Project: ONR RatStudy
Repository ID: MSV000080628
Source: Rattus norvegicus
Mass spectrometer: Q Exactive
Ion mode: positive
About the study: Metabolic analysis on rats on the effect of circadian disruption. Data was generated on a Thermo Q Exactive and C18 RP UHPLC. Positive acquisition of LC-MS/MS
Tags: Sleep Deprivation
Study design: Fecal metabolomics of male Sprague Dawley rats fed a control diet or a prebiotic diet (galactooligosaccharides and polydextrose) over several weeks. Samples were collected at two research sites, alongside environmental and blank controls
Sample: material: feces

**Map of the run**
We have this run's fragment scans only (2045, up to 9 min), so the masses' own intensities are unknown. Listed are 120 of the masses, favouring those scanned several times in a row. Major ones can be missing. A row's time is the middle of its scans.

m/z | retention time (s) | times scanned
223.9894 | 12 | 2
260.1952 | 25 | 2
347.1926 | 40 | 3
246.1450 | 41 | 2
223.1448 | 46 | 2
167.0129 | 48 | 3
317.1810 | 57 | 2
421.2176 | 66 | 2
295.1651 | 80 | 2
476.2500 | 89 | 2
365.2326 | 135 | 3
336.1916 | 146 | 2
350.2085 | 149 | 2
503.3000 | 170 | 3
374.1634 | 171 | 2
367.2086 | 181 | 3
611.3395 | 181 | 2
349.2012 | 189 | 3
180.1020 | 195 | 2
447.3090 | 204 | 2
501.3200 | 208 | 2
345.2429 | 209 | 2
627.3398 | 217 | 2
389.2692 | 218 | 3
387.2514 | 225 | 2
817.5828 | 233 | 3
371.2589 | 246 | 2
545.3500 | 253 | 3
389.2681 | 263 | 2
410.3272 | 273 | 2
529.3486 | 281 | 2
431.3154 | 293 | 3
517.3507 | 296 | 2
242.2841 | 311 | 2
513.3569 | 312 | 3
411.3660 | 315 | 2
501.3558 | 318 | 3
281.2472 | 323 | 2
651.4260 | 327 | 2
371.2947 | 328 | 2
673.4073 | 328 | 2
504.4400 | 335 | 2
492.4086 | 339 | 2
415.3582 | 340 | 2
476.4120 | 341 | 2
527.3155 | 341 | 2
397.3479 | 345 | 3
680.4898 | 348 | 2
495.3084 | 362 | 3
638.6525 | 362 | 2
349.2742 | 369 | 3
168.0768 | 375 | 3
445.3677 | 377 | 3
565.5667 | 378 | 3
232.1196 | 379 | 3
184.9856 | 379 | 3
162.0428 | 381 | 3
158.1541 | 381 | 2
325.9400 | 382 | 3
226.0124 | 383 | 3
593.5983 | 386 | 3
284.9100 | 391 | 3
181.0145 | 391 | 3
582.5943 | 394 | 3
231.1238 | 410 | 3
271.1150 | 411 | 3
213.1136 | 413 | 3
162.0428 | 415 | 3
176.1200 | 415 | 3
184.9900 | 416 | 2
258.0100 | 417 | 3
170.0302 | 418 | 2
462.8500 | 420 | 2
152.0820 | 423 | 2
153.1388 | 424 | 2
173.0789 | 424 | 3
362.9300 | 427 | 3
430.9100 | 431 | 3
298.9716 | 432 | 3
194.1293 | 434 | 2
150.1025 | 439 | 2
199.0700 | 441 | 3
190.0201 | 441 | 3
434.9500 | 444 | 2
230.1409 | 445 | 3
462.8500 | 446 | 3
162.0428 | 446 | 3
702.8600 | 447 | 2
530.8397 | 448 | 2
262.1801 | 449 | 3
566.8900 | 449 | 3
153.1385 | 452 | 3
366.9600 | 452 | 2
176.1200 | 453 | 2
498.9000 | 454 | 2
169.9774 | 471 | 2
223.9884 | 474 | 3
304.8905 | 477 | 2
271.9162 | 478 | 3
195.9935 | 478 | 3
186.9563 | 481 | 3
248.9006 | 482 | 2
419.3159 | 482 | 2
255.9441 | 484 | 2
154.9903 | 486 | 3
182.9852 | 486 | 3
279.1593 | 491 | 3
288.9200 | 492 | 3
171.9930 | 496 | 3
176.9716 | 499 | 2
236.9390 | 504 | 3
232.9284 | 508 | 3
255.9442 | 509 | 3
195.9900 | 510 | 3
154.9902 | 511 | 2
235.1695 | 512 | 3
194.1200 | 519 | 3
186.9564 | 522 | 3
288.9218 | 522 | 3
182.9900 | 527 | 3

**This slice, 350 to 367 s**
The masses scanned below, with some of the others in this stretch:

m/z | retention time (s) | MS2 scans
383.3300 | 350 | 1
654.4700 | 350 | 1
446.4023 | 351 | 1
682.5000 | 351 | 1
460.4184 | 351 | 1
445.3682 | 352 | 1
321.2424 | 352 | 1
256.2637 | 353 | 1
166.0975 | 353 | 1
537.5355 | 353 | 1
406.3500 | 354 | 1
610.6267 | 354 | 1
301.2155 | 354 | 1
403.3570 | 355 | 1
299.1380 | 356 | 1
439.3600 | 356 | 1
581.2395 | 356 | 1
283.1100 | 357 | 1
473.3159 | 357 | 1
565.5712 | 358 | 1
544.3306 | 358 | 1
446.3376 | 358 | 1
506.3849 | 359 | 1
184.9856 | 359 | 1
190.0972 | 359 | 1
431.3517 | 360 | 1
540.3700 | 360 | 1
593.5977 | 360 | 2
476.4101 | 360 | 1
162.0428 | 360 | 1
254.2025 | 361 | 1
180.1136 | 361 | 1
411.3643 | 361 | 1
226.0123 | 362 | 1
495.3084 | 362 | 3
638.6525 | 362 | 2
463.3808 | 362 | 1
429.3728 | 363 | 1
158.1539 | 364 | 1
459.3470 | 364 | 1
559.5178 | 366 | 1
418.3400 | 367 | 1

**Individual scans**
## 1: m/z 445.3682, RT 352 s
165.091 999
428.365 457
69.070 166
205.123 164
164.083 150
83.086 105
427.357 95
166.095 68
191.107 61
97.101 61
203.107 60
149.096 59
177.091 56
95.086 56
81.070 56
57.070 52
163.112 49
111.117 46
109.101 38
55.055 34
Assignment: C29H49O3+; most likely C29H48O3 as [M+H]+. No structure assigned. (p = 0.88).
Peak formulas, by exact mass: m/z 57.070 C4H9+ | m/z 69.070 C5H9+ | m/z 81.070 C6H9+ | m/z 83.086 C6H11+ | m/z 95.086 C7H11+ | m/z 97.101 C7H13+ | m/z 111.117 C8H15+ | m/z 149.096 C10H13O+ | m/z 163.112 C11H15O+ | m/z 164.083 C10H12O2+• | m/z 165.091 C10H13O2+ | m/z 177.091 C11H13O2+ | m/z 191.107 C12H15O2+ | m/z 203.107 C13H15O2+ | m/z 205.123 C13H17O2+ | m/z 427.357 C29H47O2+ loss of H2O | m/z 428.365 C29H48O2+•
Candidates for C29H48O3 [M+H]+, with the chance of each: Cc1c(C)c2c(c(C)c1O)CC(=O)C(C)(CCCC(C)CCCC(C)CCCC(C)C)O2 0.17 | Cc1c(C)c2c(c(C)c1O)CCC(C)(CCCC(C)CCCC(C)CCCC1(C)CO1)O2 (in silico) 0.06 | other 0.77

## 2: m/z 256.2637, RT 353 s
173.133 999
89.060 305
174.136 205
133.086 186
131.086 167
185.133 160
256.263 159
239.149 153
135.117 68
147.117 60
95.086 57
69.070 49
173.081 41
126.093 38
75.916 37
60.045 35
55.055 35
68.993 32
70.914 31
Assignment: Ion formula probably C16H34NO+. This scan alone may not settle the call. Much of the strong signal is not assigned to this ion.

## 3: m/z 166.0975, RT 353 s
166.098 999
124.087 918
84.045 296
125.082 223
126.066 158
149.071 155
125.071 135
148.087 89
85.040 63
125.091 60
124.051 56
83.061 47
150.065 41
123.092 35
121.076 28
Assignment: Ion formula C8H12N3O+; adduct and structure open. (p = 1.00).
Peak formulas, by exact mass: m/z 83.061 C4H7N2+ loss of C4H5NO | m/z 84.045 C4H6NO+ loss of C4H6N2 | m/z 85.040 C3H5N2O+ loss of C5H7N | m/z 124.051 C5H6N3O+ loss of C3H6 | m/z 124.087 C6H10N3+ loss of C2H2O | m/z 125.071 C6H9N2O+ loss of C2H3N | m/z 126.066 C5H8N3O+ loss of C3H4 | m/z 148.087 C8H10N3+ loss of H2O | m/z 149.071 C8H9N2O+ loss of NH3 | m/z 150.065 C7H8N3O+ loss of CH4 | m/z 166.098 C8H12N3O+ (precursor)

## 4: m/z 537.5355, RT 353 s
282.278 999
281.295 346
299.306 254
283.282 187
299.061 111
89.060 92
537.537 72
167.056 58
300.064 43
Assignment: Likely N-[2-(hexadecanoylamino)ethyl]hexadecanamide, CCCCCCCCCCCCCCCC(=O)NCCNC(=O)CCCCCCCCCCCCCCC or a close isomer (C34H68N2O2, [M+H]+). (p = 0.71).
Peak formulas, by exact mass: m/z 281.295 C18H37N2+ | m/z 282.278 C18H36NO+ | m/z 299.306 C18H39N2O+ | m/z 537.537 C34H69N2O2+ (precursor)

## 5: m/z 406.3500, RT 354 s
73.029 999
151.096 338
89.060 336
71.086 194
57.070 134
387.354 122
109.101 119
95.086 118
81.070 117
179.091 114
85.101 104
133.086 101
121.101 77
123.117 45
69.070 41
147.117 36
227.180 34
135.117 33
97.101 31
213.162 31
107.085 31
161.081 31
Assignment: Ion formula probably C22H48NO5+. This scan alone may not settle the call. (p = 0.75).
Peak formulas, by exact mass: m/z 57.070 C4H9+ | m/z 69.070 C5H9+ | m/z 71.086 C5H11+ | m/z 73.029 C3H5O2+ | m/z 81.070 C6H9+ | m/z 85.101 C6H13+ | m/z 95.086 C7H11+ | m/z 109.101 C8H13+ | m/z 121.101 C9H13+ | m/z 123.117 C9H15+ | m/z 151.096 C6H15O4+ | m/z 179.091 C7H15O5+
Candidates for C22H44O5 [M+NH4]+, with the chance of each: CCCCCCCCCCCCCCCOCCOCCOCCOC=O (in silico) 0.12 | other 0.88

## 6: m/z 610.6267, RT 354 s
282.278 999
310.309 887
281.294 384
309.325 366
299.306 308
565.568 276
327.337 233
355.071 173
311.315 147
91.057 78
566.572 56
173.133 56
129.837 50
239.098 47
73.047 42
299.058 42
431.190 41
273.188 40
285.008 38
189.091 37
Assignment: Neutral losses: C2H7N to 565.568. Low-mass fragments fit 173.133 C13H17+. Tentative formulas, best first: C38H80N3O2+, score 0.10.

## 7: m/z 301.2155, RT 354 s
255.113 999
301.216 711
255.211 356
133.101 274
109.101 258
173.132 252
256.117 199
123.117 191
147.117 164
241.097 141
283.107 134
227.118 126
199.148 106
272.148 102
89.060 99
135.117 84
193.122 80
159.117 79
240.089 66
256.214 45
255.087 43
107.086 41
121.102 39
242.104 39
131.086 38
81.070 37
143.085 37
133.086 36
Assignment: Ion formula C20H29O2+; adduct and structure open.

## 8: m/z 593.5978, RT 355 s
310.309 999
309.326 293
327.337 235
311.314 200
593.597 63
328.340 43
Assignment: Likely CCCCCCCCCCCCCCCCCC(=O)NCCNC(=O)CCCCCCCCCCCCCCCCC or a close isomer (C38H76N2O2, [M+H]+). (p = 0.75). Class: Fatty Acyls.
Peak formulas, by exact mass: m/z 309.326 C20H41N2+ | m/z 310.309 C20H40NO+ | m/z 327.337 C20H43N2O+ | m/z 593.597 C38H77N2O2+ (precursor)

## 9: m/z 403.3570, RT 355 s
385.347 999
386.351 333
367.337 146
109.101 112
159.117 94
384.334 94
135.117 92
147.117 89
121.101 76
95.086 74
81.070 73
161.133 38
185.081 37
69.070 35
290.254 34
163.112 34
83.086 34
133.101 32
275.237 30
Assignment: Ion formula probably C27H47O2+. (p = 0.76).
Peak formulas, by exact mass: m/z 81.070 C6H9+ | m/z 95.086 C7H11+ | m/z 109.101 C8H13+ | m/z 121.101 C9H13+ | m/z 135.117 C10H15+ | m/z 147.117 C11H15+ | m/z 159.117 C12H15+ | m/z 367.337 C27H43+ loss of 2 H2O | m/z 385.347 C27H45O+ loss of H2O
Candidates for C27H46O2 [M+H]+, with the chance of each: 7alpha-Hydroxycholesterol, CC(C)CCCC(C)C1CCC2C3C(O)C=C4CC(O)CCC4(C)C3CCC12C 0.27 | CC(C)CCCC(C)C1CCC2(O)C3CC=C4CC(O)CCC4(C)C3CCC12C 0.13 | 5Alpha-Cholestan-3Beta-Ol-6-One, CC(C)CCCC(C)C1CCC2C3CC(=O)C4CC(O)CCC4(C)C3CCC12C 0.08 | CCCCCCCCC1CCC2C3CC(=O)C4CC(O)CCC4(C)C3CCC12C 0.05 | 5a-hydroxy-6-ketocholestane, CC(C)CCCC(C)C1CCC2C3CC(=O)C4(O)CCCCC4(C)C3CCC12C 0.03 | other 0.44

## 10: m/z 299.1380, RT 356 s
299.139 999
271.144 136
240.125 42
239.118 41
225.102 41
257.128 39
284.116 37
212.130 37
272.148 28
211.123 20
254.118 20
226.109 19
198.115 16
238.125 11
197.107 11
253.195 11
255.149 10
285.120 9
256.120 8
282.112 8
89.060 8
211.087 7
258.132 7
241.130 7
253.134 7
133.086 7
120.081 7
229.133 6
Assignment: Ion formula C17H19N2O3+; adduct and structure open. This scan alone may not settle the call. (p = 0.94).
Peak formulas, by exact mass: m/z 120.081 C8H10N+ loss of C9H9NO3 | m/z 197.107 C13H13N2+ loss of C4H6O3 | m/z 198.115 C13H14N2+• | m/z 211.087 C13H11N2O+ loss of C4H8O2 | m/z 211.123 C14H15N2+ loss of C3H4O3 | m/z 212.130 C14H16N2+• | m/z 225.102 C14H13N2O+ loss of C3H6O2 | m/z 226.109 C14H14N2O+• | m/z 229.133 C14H17N2O+ loss of C3H2O2 | m/z 239.118 C15H15N2O+ loss of C2H4O2 | m/z 240.125 C15H16N2O+• | m/z 253.134 C16H17N2O+ loss of CH2O2 | m/z 254.118 C16H16NO2+ loss of CH3NO | m/z 255.149 C16H19N2O+ loss of CO2 | m/z 257.128 C15H17N2O2+ loss of C2H2O | m/z 271.144 C16H19N2O2+ loss of CO | m/z 282.112 C17H16NO3+ loss of NH3 | m/z 284.116 C16H16N2O3+• | m/z 299.139 C17H19N2O3+ (precursor)

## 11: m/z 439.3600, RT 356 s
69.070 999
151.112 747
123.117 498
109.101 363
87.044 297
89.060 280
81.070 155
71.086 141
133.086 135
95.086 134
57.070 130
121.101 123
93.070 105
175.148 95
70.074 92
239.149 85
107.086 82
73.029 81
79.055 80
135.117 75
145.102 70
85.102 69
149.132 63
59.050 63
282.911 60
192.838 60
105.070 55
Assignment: Low-mass fragments fit 149.132 C11H17+, 145.102 C11H13+, 135.117 C10H15+, 133.086 C6H13O3+, 123.117 C9H15+, 121.101 C9H13+, 109.101 C8H13+, 107.086 C8H11+, 105.070 C8H9+, 95.086 C7H11+, 93.070 C7H9+, 89.060 C4H9O2+, 87.044 C4H7O2+, 85.102 C6H13+, 81.070 C6H9+, 79.055 C6H7+, 73.029 C3H5O2+, 71.086 C5H11+, 69.070 C5H9+, 59.050 C3H7O+, 57.070 C4H9+. Possible markers: 89.060 (polyethylene glycol unit).

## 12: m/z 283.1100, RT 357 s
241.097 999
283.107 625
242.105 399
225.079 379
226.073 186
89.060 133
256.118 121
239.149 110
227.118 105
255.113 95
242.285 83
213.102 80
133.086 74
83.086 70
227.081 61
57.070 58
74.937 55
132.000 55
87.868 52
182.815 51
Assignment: C16H15N2O3+; most likely C16H14N2O3 as [M+H]+. No structure assigned. (p = 0.71).
Peak formulas, by exact mass: m/z 57.070 C4H9+ | m/z 213.102 C13H13N2O+ loss of C3H2O2 | m/z 225.079 C14H11NO2+• | m/z 226.073 C13H10N2O2+• | m/z 227.118 C14H15N2O+ loss of C2O2 | m/z 241.097 C14H13N2O2+ loss of C2H2O | m/z 242.105 C14H14N2O2+• | m/z 255.113 C15H15N2O2+ loss of CO | m/z 283.107 C16H15N2O3+ (precursor)

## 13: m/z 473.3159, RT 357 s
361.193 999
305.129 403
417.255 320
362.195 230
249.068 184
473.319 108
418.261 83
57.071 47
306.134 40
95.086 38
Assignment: C29H46O3P+; most likely C29H45O3P as [M+H]+. No structure assigned. (p = 0.93). Class: Benzene and substituted derivatives.
Peak formulas, by exact mass: m/z 57.071 C4H9+ | m/z 249.068 C13H14O3P+ | m/z 305.129 C17H22O3P+ loss of C12H24 | m/z 361.193 C21H30O3P+ loss of C8H16 | m/z 417.255 C25H38O3P+ loss of C4H8 | m/z 473.319 C29H46O3P+ (precursor)
Candidates for C29H45O3P [M+H]+, with the chance of each: CC(C)(C)c1ccc(OP(C)(=O)Oc2ccc(C(C)(C)C)cc2C(C)(C)C)c(C(C)(C)C)c1 0.25 | bis(2,4-ditert-butylphenyl) methyl phosphite, COP(Oc1ccc(C(C)(C)C)cc1C(C)(C)C)Oc1ccc(C(C)(C)C)cc1C(C)(C)C 0.14 | Cc1cc(C(C)(C)C)c(OP(O)Oc2ccc(C(C)(C)C)cc2C(C)(C)C)c(C(C)(C)C)c1 0.11 | other 0.50

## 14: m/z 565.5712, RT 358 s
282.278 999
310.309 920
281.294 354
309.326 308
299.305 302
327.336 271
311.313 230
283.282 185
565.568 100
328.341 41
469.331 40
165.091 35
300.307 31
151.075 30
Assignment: Likely N-[2-(hexadecanoylamino)ethyl]octadecanamide, CCCCCCCCCCCCCCCCCC(=O)NCCNC(=O)CCCCCCCCCCCCCCC or a close isomer (C36H72N2O2, [M+H]+). (p = 0.73).
Peak formulas, by exact mass: m/z 281.294 C18H37N2+ | m/z 282.278 C18H36NO+ | m/z 299.305 C18H39N2O+ | m/z 309.326 C20H41N2+ | m/z 310.309 C20H40NO+ | m/z 327.336 C20H43N2O+ | m/z 565.568 C36H73N2O2+ (precursor)

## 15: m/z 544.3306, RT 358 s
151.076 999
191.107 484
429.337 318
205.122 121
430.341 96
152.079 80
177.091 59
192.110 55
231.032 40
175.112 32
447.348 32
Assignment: C28H50NO7S+; most likely C28H46O7S as [M+NH4]+. No structure assigned. (p = 0.98).
Peak formulas, by exact mass: m/z 151.076 C9H11O2+ | m/z 177.091 C11H13O2+ | m/z 191.107 C12H15O2+ | m/z 205.122 C13H17O2+ | m/z 231.032 C9H11O5S+
Candidates for C28H46O7S [M+NH4]+, with the chance of each: Cc1c(OS(=O)(=O)O)cc2c(c1C)OC(C)(CCCC(C)CCCC(C)CCCC(C)C(=O)O)CC2 (in silico) 0.20 | Cc1c(OS(=O)(=O)O)cc2c(c1C)OC(C)(CCCCC(C)CCC(C)CCCC(C)C(=O)O)CC2 0.03 | other 0.77

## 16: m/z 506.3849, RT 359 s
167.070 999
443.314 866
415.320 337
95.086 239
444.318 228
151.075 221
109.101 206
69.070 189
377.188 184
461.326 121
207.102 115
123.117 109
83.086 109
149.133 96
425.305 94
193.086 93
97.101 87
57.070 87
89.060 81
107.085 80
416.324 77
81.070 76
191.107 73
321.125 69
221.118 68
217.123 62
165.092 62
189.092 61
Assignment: Ion formula probably C30H52NO5+. (p = 0.78).
Peak formulas, by exact mass: m/z 57.070 C4H9+ | m/z 69.070 C5H9+ | m/z 81.070 C6H9+ | m/z 83.086 C6H11+ | m/z 95.086 C7H11+ | m/z 97.101 C7H13+ | m/z 107.085 C8H11+ | m/z 109.101 C8H13+ | m/z 123.117 C9H15+ | m/z 149.133 C11H17+ | m/z 151.075 C9H11O2+ | m/z 165.092 C10H13O2+ | m/z 167.070 C9H11O3+ | m/z 189.092 C12H13O2+ | m/z 191.107 C12H15O2+ | m/z 193.086 C11H13O3+ | m/z 207.102 C12H15O3+ | m/z 217.123 C14H17O2+ | m/z 221.118 C13H17O3+ | m/z 415.320 C27H43O3+ loss of C3H9NO2 | m/z 425.305 C28H41O3+ | m/z 443.314 C28H43O4+ | m/z 461.326 C28H45O5+ loss of C2H7N

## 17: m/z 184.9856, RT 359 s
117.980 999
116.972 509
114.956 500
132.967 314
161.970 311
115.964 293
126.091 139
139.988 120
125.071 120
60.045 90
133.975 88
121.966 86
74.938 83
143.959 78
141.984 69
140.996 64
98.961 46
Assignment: Likely inorganic or metal-containing ion. (p = 0.80)

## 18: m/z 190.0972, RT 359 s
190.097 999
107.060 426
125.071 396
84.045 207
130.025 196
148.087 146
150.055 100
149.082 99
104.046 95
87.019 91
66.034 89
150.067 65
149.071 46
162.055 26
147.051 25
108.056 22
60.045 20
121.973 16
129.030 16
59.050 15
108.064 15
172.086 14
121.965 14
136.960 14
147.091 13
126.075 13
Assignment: C10H12N3O+; most likely C10H11N3O as [M+H]+. No structure assigned. (p = 0.91).
Peak formulas, by exact mass: m/z 60.045 C2H6NO+ loss of C8H6N2 | m/z 66.034 C4H4N+ loss of C6H8N2O | m/z 84.045 C4H6NO+ loss of C6H6N2 | m/z 107.060 C6H7N2+ loss of C4H5NO | m/z 108.056 C5H6N3+ loss of C5H6O | m/z 125.071 C6H9N2O+ loss of C4H3N | m/z 148.087 C8H10N3+ loss of C2H2O | m/z 149.071 C8H9N2O+ loss of C2H3N | m/z 150.067 C7H8N3O+ loss of C3H4 | m/z 190.097 C10H12N3O+ (precursor)
Candidates for C10H11N3O [M+H]+, with the chance of each: Cc1cc(C)n2c(=O)cc(C)nc2n1 (in silico) 0.22 | other 0.78

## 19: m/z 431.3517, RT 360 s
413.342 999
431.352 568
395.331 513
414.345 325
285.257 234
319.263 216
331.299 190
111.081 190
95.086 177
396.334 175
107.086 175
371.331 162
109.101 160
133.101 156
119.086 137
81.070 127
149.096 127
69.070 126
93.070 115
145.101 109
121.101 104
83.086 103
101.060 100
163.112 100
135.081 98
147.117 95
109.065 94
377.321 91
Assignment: Ion formula C28H47O3+; adduct and structure open. (p = 1.00).
Peak formulas, by exact mass: m/z 69.070 C5H9+ | m/z 81.070 C6H9+ | m/z 83.086 C6H11+ | m/z 93.070 C7H9+ | m/z 95.086 C7H11+ | m/z 101.060 C5H9O2+ | m/z 107.086 C8H11+ | m/z 109.065 C7H9O+ | m/z 109.101 C8H13+ | m/z 111.081 C7H11O+ | m/z 119.086 C9H11+ | m/z 121.101 C9H13+ | m/z 133.101 C10H13+ | m/z 135.081 C9H11O+ | m/z 145.101 C11H13+ | m/z 147.117 C11H15+ | m/z 149.096 C10H13O+ | m/z 163.112 C11H15O+ | m/z 285.257 C21H33+ loss of C7H14O3 | m/z 319.263 C21H35O2+ loss of C7H12O | m/z 331.299 C23H39O+ loss of C5H8O2 | m/z 371.331 C26H43O+ loss of C2H4O2 | m/z 377.321 C28H41+ loss of 3 H2O | m/z 395.331 C28H43O+ loss of 2 H2O | m/z 413.342 C28H45O2+ loss of H2O | m/z 431.352 C28H47O3+ (precursor)

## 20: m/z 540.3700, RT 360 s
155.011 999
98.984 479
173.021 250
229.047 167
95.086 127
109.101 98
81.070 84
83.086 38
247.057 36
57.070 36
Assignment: Low-mass fragments fit 109.101 C8H13+, 95.086 C7H11+, 81.070 C6H9+.

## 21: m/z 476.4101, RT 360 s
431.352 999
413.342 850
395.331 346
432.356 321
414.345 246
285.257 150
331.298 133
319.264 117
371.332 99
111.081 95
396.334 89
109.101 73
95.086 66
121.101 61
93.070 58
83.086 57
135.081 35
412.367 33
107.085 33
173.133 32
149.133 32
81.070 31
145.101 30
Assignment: Ion formula probably C30H54NO3+. (p = 0.88).
Peak formulas, by exact mass: m/z 83.086 C6H11+ | m/z 93.070 C7H9+ | m/z 95.086 C7H11+ | m/z 109.101 C8H13+ | m/z 111.081 C7H11O+ | m/z 121.101 C9H13+ | m/z 285.257 C21H33+ loss of C9H21NO3 | m/z 319.264 C21H35O2+ loss of C9H19NO | m/z 371.332 C26H43O+ loss of C4H11NO2 | m/z 395.331 C28H43O+ | m/z 413.342 C28H45O2+ | m/z 431.352 C28H47O3+ loss of C2H7N

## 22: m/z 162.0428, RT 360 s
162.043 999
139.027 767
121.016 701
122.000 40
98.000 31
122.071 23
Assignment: Reads as calcium adduct ion (CaC2H10N4O2+). (p = 0.67)

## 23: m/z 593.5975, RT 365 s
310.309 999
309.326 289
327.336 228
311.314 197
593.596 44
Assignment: Likely CCCCCCCCCCCCCCCCCC(=O)NCCNC(=O)CCCCCCCCCCCCCCCCC or a close isomer (C38H76N2O2, [M+H]+). (p = 0.75).
Peak formulas, by exact mass: m/z 309.326 C20H41N2+ | m/z 310.309 C20H40NO+ | m/z 327.336 C20H43N2O+ | m/z 593.596 C38H77N2O2+ (precursor)

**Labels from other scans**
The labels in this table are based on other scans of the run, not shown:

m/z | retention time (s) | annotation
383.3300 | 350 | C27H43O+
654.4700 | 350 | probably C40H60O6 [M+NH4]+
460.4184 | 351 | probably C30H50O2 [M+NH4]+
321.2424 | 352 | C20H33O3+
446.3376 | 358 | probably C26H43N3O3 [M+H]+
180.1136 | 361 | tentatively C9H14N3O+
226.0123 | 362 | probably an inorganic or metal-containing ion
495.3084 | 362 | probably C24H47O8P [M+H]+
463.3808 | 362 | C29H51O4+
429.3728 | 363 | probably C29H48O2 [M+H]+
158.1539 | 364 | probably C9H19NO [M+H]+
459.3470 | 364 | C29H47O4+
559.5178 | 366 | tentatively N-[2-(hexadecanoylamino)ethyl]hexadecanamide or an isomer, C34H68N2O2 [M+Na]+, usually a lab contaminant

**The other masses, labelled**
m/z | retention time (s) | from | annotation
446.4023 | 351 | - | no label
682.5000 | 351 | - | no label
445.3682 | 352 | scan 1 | probably C29H48O3 [M+H]+
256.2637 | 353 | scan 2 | tentatively C16H34NO+ (the spectrum may be mixed)
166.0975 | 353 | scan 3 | C8H12N3O+
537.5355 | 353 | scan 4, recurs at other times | likely N-[2-(hexadecanoylamino)ethyl]hexadecanamide or an isomer, C34H68N2O2 [M+H]+, usually a lab contaminant (perhaps background, or a peak's tail)
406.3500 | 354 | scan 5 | tentatively C22H48NO5+
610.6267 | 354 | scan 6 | no label
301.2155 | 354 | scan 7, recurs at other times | probably C20H29O2+ (perhaps background, or a peak's tail)
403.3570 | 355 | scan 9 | tentatively C27H47O2+
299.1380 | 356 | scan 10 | probably C17H19N2O3+
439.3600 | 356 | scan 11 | no label
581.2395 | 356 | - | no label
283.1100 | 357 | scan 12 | probably C16H14N2O3 [M+H]+
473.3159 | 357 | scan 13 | probably C29H45O3P [M+H]+
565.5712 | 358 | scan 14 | likely N-[2-(hexadecanoylamino)ethyl]octadecanamide or an isomer, C36H72N2O2 [M+H]+, usually a lab contaminant
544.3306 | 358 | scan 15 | probably C28H46O7S [M+NH4]+
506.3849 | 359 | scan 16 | tentatively C30H52NO5+
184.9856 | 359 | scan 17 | probably an inorganic or metal-containing ion
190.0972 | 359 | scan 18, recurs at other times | probably C10H11N3O [M+H]+ (perhaps background, or a peak's tail)
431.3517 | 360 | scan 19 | C28H47O3+
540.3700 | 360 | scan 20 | no label
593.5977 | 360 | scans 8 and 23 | likely CCCCCCCCCCCCCCCCCC(=O)NCCNC(=O)CCCCCCCCCCCCCCCCC or an isomer, C38H76N2O2 [M+H]+, usually a lab contaminant
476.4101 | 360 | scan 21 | tentatively C30H54NO3+
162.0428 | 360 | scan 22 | probably a calcium adduct ion
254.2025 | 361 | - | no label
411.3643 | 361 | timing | probably [M+H-H2O]+ of the molecule that gives 429.3728 (C29H48O2)
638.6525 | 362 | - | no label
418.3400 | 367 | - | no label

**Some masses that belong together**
- At 363 s, 2 masses probably come from one molecule, C29H48O2: 429.3728 [M+H]+ and 411.3643 [M+H-H2O]+.